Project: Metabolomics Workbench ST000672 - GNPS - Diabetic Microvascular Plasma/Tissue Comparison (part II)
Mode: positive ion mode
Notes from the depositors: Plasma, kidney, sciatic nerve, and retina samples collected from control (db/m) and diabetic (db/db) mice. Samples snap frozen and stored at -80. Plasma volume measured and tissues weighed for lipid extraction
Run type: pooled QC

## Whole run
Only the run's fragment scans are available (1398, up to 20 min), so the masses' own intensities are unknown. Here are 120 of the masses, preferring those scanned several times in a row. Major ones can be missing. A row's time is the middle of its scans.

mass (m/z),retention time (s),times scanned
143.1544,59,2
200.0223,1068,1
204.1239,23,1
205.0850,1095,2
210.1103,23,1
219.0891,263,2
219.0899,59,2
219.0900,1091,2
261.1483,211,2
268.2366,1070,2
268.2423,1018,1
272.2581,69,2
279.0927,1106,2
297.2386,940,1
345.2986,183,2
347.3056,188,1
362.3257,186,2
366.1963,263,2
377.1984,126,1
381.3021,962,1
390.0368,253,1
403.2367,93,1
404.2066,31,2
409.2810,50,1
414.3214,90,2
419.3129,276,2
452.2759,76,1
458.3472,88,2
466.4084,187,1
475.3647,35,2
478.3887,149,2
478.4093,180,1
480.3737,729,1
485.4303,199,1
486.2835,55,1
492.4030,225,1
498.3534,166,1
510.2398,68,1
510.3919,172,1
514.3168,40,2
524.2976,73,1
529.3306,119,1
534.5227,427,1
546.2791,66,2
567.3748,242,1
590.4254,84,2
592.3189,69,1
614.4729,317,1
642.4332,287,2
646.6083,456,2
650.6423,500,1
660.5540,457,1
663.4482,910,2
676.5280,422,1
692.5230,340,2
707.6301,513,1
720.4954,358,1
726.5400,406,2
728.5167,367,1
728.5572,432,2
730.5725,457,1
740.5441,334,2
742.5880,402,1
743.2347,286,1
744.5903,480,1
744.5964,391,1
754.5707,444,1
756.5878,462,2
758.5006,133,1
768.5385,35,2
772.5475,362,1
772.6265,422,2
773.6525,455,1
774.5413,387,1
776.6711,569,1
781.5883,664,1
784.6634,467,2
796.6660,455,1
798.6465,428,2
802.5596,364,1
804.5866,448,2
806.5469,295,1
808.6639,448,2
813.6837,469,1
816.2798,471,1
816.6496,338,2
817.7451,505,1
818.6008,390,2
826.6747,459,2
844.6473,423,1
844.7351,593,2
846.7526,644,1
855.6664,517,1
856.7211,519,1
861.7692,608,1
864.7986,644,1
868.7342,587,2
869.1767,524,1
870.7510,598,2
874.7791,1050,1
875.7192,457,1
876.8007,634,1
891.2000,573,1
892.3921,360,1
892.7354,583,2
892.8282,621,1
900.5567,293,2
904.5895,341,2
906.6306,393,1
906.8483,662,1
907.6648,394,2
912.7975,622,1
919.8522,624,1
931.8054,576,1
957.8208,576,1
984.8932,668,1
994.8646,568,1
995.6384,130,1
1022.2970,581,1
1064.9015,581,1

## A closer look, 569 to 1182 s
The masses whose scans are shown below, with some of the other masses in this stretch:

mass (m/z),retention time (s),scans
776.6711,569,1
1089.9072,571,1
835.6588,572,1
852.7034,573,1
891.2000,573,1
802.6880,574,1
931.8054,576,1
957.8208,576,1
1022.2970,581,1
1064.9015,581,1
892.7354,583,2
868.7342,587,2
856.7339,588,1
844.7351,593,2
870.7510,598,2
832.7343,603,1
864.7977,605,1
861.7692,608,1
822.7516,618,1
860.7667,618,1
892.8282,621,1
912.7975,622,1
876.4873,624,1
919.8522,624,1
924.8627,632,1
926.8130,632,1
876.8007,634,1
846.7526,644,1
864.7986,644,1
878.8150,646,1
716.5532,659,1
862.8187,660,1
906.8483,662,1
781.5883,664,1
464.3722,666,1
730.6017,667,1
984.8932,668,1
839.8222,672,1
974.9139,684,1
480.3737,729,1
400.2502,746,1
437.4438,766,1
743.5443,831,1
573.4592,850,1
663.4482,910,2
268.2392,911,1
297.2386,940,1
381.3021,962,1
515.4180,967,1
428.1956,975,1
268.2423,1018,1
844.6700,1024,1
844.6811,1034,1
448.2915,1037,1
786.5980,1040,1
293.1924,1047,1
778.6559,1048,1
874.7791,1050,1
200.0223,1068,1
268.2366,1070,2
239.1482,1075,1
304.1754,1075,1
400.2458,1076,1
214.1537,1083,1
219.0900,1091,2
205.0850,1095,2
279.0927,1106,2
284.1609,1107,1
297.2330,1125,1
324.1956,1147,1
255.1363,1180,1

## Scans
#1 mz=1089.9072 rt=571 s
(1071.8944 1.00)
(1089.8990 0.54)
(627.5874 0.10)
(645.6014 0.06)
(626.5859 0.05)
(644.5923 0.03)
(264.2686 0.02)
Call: Best ion formula, uncertain: C66H122NO10+. The selected precursor is its M+1 isotope peak.

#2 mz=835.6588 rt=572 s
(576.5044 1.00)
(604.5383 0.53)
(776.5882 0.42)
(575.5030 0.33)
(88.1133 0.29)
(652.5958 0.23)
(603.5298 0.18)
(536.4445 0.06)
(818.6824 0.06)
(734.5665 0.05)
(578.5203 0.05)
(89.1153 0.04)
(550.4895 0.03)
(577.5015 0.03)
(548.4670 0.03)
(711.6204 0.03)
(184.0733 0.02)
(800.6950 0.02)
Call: Losses from the precursor: C3H9N to 776.5882. Fragments with one fitting formula: 88.1133 C5H14N+.

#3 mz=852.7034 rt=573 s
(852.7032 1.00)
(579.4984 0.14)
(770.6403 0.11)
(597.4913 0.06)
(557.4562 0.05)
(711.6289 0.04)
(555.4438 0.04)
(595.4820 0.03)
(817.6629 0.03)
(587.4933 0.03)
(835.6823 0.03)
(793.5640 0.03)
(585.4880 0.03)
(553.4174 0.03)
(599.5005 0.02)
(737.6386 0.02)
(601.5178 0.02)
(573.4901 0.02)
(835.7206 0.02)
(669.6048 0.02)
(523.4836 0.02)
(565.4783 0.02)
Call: Best ion formula, uncertain: C54H94NO6+. Estimated probability 0.80. Class: Glycerolipids.
Peak assignments:
  523.4836 = C37H63O+
  555.4438 = C36H59O4+
  557.4562 = C36H61O4+
  573.4901 = C37H65O4+
  579.4984 = C36H67O5+
  585.4880 = C38H65O4+
  597.4913 = C39H65O4+
  599.5005 = C39H67O4+
  601.5178 = C39H69O4+
  669.6048 = C41H81O6+
  711.6289 = C47H83O4+
  770.6403 = C52H84NO3+
  835.6823 = C54H91O6+
  852.7032 = C54H94NO6+ (precursor)

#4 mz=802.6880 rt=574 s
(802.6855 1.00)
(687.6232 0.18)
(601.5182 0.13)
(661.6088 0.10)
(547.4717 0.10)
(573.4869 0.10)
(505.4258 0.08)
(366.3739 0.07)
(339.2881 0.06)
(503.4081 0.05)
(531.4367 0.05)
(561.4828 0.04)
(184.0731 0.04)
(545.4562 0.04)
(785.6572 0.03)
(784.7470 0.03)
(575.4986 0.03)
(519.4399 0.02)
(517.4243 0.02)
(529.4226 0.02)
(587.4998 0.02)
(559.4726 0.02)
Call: The ion is C50H92NO6+. Estimated probability 0.97. Class: Glycerolipids.
Peak assignments:
  339.2881 = C21H39O3+
  366.3739 = C24H48NO+
  503.4081 = C32H55O4+
  505.4258 = C32H57O4+
  517.4243 = C33H57O4+
  519.4399 = C33H59O4+
  529.4226 = C34H57O4+
  545.4562 = C35H61O4+
  547.4717 = C35H63O4+
  559.4726 = C36H63O4+
  573.4869 = C37H65O4+
  587.4998 = C38H67O4+
  601.5182 = C39H69O4+
  661.6088 = C43H81O4+
  802.6855 = C50H92NO6+ (precursor)

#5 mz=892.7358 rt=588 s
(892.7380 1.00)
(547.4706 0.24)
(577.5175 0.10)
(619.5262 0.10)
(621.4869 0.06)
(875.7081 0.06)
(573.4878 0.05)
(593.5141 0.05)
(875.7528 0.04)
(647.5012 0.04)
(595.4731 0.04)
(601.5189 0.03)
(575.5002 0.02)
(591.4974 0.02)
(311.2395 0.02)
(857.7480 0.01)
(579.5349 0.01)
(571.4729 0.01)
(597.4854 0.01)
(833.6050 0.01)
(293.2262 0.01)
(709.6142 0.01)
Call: [M+NH4]+ of TG 54:8, C57H94O6 (rule-based lipid annotation).
Peak assignments:
  311.2395 = C22H31O+
  547.4706 = C35H63O4+
  571.4729 = C37H63O4+
  573.4878 = C37H65O4+
  575.5002 = C37H67O4+
  577.5175 = C37H69O4+
  579.5349 = C37H71O4+
  591.4974 = C37H67O5+
  593.5141 = C37H69O5+
  595.4731 = C39H63O4+
  597.4854 = C39H65O4+
  601.5189 = C39H69O4+
  619.5262 = C39H71O5+
  621.4869 = C41H65O4+
  647.5012 = C43H67O4+
  875.7081 = C57H95O6+
  892.7380 = C57H98NO6+ (precursor)

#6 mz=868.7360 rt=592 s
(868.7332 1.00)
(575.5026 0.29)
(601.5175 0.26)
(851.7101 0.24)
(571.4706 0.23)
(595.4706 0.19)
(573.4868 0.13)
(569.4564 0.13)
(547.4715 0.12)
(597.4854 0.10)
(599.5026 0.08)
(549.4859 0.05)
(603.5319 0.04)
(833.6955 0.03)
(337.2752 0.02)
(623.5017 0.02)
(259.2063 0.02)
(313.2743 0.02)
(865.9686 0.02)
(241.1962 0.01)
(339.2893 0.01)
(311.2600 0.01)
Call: Lipid: TG 52:6 (C55H94O6, [M+NH4]+).
Peak assignments:
  241.1962 = C18H25+
  259.2063 = C18H27O+
  313.2743 = C19H37O3+
  337.2752 = C21H37O3+
  339.2893 = C21H39O3+
  547.4715 = C35H63O4+
  549.4859 = C35H65O4+
  569.4564 = C37H61O4+
  571.4706 = C37H63O4+
  573.4868 = C37H65O4+
  575.5026 = C37H67O4+
  595.4706 = C39H63O4+
  597.4854 = C39H65O4+
  599.5026 = C39H67O4+
  601.5175 = C39H69O4+
  603.5319 = C39H71O4+
  623.5017 = C41H67O4+
  851.7101 = C55H95O6+
  868.7332 = C55H98NO6+ (precursor)

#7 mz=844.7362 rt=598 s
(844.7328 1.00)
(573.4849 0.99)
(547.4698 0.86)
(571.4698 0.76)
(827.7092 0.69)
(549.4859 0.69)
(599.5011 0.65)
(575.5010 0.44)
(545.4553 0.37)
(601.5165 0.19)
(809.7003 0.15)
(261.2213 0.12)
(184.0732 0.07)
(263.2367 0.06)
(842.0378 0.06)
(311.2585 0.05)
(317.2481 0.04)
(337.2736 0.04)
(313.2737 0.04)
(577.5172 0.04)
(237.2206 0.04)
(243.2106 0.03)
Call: Lipid: TG 50:4 (C53H94O6, [M+NH4]+). Sum composition; the individual chains are not resolved.
Peak assignments:
  261.2213 = C18H29O+
  263.2367 = C18H31O+
  311.2585 = C19H35O3+
  313.2737 = C19H37O3+
  317.2481 = C21H33O2+
  337.2736 = C21H37O3+
  545.4553 = C35H61O4+
  547.4698 = C35H63O4+
  549.4859 = C35H65O4+
  571.4698 = C37H63O4+
  573.4849 = C37H65O4+
  575.5010 = C37H67O4+
  599.5011 = C39H67O4+
  601.5165 = C39H69O4+
  809.7003 = C53H93O5+
  827.7092 = C53H95O6+
  844.7328 = C53H98NO6+ (precursor)

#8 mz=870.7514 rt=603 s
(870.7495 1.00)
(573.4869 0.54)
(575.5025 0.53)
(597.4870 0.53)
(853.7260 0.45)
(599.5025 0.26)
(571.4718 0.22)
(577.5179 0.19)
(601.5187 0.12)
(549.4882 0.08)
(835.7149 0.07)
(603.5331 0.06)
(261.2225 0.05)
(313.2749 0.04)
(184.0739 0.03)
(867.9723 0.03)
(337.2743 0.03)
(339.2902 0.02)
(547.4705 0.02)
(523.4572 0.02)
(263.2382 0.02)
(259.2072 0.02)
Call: Level 3: TG 52:5 | C55H96O6 | [M+NH4]+.
Peak assignments:
  261.2225 = C18H29O+
  313.2749 = C19H37O3+
  337.2743 = C21H37O3+
  339.2902 = C21H39O3+
  549.4882 = C35H65O4+
  571.4718 = C37H63O4+
  573.4869 = C37H65O4+
  575.5025 = C37H67O4+
  577.5179 = C37H69O4+
  597.4870 = C39H65O4+
  599.5025 = C39H67O4+
  601.5187 = C39H69O4+
  603.5331 = C39H71O4+
  835.7149 = C55H95O5+
  853.7260 = C55H97O6+
  870.7495 = C55H100NO6+ (precursor)

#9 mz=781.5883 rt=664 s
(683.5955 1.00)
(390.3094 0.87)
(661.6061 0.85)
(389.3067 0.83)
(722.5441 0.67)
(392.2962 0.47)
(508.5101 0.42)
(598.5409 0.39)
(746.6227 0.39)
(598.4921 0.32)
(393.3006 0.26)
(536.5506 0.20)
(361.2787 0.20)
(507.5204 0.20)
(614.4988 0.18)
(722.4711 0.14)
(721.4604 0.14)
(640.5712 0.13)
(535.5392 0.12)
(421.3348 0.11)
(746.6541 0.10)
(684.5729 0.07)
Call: Losses from the precursor: C2H8NO4P to 640.5712.

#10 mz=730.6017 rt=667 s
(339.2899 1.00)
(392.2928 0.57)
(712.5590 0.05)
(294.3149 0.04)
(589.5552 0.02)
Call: Tentative formulas, best first: C45H80NO6+ 0.11.

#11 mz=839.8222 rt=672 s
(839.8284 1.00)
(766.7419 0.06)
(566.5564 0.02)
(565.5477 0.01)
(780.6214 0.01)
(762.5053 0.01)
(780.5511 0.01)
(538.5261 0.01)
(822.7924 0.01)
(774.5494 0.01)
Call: Best ion formula, uncertain: C53H108NO5+. Estimated probability 0.88. Class: Glycerolipids. The selected precursor is its M+1 isotope peak.

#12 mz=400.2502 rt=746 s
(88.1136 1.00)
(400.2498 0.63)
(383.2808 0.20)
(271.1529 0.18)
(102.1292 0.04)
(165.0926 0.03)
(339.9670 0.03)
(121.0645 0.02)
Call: Tentative formulas, best first: C21H38NO4S+ 0.54. If right, neutral C21H37NO4S, [M+H]+. Assuming C21H38NO4S+: assigned product ions: 271.1529 C18H23S+, 102.1292 C6H16N+, 88.1136 C5H14N+.

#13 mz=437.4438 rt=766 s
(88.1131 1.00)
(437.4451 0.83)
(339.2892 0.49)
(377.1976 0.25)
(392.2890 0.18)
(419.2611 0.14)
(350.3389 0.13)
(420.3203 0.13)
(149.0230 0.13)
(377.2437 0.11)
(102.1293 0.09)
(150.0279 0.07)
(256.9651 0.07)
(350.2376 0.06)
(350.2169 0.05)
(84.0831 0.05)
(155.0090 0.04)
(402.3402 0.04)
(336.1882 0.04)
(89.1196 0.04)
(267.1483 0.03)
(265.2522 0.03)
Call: Fragments with one fitting formula: 102.1293 C6H16N+, 88.1131 C5H14N+.

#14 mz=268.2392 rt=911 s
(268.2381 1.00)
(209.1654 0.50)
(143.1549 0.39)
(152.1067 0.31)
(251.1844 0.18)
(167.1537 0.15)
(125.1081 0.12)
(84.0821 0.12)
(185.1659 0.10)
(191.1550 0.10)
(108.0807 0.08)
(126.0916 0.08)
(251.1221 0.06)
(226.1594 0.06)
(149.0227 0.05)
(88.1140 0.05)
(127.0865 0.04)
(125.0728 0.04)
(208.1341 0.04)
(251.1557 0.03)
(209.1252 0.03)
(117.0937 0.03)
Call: Tentative formulas, best first: C15H30N3O+ 0.12. Losses from the precursor: C3H9N to 209.1654. Fragments with one fitting formula: 143.1549 C8H19N2+, 125.1081 C7H13N2+, 108.0807 C7H10N+, 84.0821 C5H10N+. Commonly read as 84.0821 (lysine or pipecolate immonium), though other structures fit.

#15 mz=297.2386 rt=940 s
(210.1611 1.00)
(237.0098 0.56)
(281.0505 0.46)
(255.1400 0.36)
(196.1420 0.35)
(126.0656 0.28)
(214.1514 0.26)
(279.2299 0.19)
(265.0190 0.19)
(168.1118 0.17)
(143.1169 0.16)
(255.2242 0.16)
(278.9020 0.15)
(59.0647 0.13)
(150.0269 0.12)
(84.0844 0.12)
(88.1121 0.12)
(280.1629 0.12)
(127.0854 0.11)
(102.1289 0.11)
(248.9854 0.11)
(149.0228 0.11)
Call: Losses from the precursor: H2O to 279.2299. Fragments with one fitting formula: 102.1289 C6H16N+, 88.1121 C5H14N+.

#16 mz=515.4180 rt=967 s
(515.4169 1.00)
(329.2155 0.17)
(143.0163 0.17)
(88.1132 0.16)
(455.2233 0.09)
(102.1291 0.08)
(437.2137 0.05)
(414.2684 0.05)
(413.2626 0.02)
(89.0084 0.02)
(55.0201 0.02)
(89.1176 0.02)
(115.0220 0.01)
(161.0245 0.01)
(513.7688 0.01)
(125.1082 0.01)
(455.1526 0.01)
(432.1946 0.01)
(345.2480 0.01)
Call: Fragments with one fitting formula: 102.1291 C6H16N+, 88.1132 C5H14N+.

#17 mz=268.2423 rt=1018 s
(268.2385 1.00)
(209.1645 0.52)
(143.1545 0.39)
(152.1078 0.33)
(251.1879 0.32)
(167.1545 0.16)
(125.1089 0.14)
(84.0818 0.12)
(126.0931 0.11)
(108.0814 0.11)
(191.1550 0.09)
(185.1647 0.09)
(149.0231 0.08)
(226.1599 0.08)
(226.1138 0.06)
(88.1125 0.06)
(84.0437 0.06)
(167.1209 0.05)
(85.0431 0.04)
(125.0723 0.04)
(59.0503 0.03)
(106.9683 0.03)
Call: Fragments with one fitting formula: 59.0503 C3H7O+.

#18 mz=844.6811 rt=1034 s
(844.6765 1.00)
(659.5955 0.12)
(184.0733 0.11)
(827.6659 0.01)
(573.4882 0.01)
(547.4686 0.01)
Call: [M+H]+ of PC 40:1, C48H94NO8P (rule-based lipid annotation).
Peak assignments:
  184.0733 = C5H15NO4P+
  547.4686 = C35H63O4+
  659.5955 = C43H79O4+
  844.6765 = C48H95NO8P+ (precursor)

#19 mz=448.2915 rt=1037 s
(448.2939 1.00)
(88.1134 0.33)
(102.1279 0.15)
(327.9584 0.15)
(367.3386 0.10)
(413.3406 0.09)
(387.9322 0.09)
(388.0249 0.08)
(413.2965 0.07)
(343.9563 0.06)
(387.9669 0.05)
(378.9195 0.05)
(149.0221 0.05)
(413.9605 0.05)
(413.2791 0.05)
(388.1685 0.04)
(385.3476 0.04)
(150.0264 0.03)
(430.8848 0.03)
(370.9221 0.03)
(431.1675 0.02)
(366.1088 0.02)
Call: Fragments with one fitting formula: 102.1279 C6H16N+, 88.1134 C5H14N+.

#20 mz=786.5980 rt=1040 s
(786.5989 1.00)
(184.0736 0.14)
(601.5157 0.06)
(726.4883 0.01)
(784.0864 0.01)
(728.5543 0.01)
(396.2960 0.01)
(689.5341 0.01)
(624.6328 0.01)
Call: Fragments are those of a phosphatidylcholine. Mass fits PC 36:2, C44H84NO8P, as [M+H]+. Only the total of carbons and double bonds is known.
Peak assignments:
  184.0736 = C5H15NO4P+
  601.5157 = C39H69O4+
  624.6328 = C40H82NO3+
  728.5543 = C41H79NO7P+
  786.5989 = C44H85NO8P+ (precursor)

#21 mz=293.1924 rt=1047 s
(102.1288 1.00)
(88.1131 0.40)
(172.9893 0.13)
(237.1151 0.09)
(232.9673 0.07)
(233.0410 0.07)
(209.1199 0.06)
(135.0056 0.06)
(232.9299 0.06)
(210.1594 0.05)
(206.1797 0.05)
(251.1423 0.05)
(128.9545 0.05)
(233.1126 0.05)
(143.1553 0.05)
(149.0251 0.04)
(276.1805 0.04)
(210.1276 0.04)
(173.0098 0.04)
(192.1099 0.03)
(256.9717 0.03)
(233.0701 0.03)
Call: Fragments with one fitting formula: 102.1288 C6H16N+, 88.1131 C5H14N+.

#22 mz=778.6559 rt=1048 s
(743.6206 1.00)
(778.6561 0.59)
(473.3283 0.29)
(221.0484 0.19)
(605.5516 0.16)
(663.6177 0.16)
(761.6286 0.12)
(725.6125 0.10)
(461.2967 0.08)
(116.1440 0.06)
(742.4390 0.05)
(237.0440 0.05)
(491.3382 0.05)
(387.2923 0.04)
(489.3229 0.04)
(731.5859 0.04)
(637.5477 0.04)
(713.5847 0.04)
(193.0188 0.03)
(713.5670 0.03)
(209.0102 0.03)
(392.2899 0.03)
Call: Losses from the precursor: NH3 to 761.6286, H2O + NH3 to 743.6206. Fragments with one fitting formula: 116.1440 C7H18N+.

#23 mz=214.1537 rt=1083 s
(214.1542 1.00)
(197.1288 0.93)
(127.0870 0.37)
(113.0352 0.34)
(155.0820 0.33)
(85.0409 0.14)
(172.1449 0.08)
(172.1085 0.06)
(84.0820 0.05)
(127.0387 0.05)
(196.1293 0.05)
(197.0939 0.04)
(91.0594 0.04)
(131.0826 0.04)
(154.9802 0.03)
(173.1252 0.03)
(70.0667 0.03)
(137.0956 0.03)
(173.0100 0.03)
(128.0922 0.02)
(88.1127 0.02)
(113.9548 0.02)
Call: Best ion formula, uncertain: C10H20N3O2+. Estimated probability 0.74.
Peak assignments:
  84.0820 = C5H10N+
  85.0409 = C3H5N2O+
  113.0352 = C4H5N2O2+
  127.0870 = C6H11N2O+
  131.0826 = C5H11N2O2+
  155.0820 = C7H11N2O2+
  172.1085 = C7H14N3O2+
  172.1449 = C8H18N3O+
  197.1288 = C10H17N2O2+
  214.1542 = C10H20N3O2+ (precursor)

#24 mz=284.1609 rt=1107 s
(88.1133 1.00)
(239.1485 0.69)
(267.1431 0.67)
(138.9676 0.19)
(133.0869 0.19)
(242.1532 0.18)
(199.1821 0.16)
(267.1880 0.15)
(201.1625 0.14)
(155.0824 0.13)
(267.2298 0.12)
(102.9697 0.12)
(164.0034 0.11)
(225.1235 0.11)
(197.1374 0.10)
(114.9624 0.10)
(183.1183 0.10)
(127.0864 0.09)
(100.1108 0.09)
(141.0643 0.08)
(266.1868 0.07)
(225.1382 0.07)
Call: Losses from the precursor: C2H2O to 242.1532. Fragments with one fitting formula: 88.1133 C5H14N+.

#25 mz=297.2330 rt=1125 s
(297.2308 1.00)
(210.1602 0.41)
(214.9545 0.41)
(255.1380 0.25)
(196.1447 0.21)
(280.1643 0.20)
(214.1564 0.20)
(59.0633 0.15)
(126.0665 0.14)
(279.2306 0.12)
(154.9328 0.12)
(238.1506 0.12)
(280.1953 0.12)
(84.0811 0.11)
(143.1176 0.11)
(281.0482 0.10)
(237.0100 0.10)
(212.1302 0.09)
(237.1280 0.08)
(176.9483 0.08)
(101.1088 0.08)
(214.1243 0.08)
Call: Fragments with one fitting formula: 101.1088 C5H13N2+, 84.0811 C5H10N+. Commonly read as 84.0811 (lysine or pipecolate immonium), though other structures fit.

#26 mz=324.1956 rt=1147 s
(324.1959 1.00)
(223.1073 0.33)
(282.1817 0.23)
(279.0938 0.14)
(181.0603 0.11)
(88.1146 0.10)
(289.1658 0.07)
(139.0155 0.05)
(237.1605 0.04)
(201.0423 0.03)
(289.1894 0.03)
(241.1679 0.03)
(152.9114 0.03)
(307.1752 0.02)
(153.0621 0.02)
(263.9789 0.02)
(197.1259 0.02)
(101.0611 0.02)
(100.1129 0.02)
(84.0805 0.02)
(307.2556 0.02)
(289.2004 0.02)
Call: Fragments with one fitting formula: 101.0611 C5H9O2+, 100.1129 C6H14N+, 84.0805 C5H10N+.

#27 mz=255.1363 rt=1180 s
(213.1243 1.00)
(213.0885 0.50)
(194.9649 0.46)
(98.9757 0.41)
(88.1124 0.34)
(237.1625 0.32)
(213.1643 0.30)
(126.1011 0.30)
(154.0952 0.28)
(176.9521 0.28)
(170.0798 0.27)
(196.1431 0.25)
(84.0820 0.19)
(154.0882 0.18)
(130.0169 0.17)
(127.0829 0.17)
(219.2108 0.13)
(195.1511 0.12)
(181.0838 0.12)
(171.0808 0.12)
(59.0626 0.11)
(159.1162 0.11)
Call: Fragments with one fitting formula: 88.1124 C5H14N+, 84.0820 C5H10N+. Commonly read as 84.0820 (lysine or pipecolate immonium), though other structures fit.

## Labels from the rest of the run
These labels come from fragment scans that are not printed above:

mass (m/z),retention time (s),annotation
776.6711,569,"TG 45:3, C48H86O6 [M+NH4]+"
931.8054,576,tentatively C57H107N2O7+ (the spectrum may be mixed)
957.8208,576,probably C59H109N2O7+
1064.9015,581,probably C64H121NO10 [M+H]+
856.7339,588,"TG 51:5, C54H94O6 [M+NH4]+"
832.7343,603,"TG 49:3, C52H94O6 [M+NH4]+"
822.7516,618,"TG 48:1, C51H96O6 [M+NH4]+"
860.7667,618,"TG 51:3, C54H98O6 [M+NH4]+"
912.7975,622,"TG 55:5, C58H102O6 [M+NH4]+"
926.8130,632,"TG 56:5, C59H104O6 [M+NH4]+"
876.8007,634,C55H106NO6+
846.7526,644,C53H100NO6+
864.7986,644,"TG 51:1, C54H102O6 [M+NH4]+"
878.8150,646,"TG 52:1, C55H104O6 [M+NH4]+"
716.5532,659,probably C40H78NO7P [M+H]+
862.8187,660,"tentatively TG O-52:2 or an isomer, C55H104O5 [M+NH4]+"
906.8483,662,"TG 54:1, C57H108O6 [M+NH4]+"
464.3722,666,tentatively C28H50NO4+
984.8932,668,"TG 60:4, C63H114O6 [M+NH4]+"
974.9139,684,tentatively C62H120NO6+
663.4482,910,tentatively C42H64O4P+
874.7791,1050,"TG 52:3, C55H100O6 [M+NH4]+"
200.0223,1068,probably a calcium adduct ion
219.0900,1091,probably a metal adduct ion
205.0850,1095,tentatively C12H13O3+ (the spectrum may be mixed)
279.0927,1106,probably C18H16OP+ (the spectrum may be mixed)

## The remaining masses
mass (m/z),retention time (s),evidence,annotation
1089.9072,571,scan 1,perhaps an isotope peak of C66H122NO10+
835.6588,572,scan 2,no label
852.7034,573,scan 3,tentatively C54H94NO6+
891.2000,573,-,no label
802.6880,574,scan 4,C50H92NO6+
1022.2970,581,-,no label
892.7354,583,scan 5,"TG 54:8, C57H94O6 [M+NH4]+"
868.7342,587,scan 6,"TG 52:6, C55H94O6 [M+NH4]+"
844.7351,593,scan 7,"TG 50:4, C53H94O6 [M+NH4]+"
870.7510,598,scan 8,"TG 52:5, C55H96O6 [M+NH4]+"
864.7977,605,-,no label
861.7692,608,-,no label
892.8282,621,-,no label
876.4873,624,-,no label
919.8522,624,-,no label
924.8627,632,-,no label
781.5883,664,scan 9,no label
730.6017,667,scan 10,no label
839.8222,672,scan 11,perhaps an isotope peak of C53H108NO5+
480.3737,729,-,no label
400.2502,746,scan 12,no label
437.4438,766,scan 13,no label
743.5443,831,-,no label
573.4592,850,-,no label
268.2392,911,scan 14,no label
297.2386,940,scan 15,no label
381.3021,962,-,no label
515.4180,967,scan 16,no label
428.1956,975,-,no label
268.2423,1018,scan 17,no label
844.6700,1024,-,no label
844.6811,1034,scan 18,"PC 40:1, C48H94NO8P [M+H]+"
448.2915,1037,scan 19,no label
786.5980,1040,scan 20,"PC 36:2, C44H84NO8P [M+H]+"
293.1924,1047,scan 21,no label
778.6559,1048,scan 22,no label
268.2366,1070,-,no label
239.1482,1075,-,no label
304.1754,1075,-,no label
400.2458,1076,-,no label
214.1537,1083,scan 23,tentatively C10H20N3O2+
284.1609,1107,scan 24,no label
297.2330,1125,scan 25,no label
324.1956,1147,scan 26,no label
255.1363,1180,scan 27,no label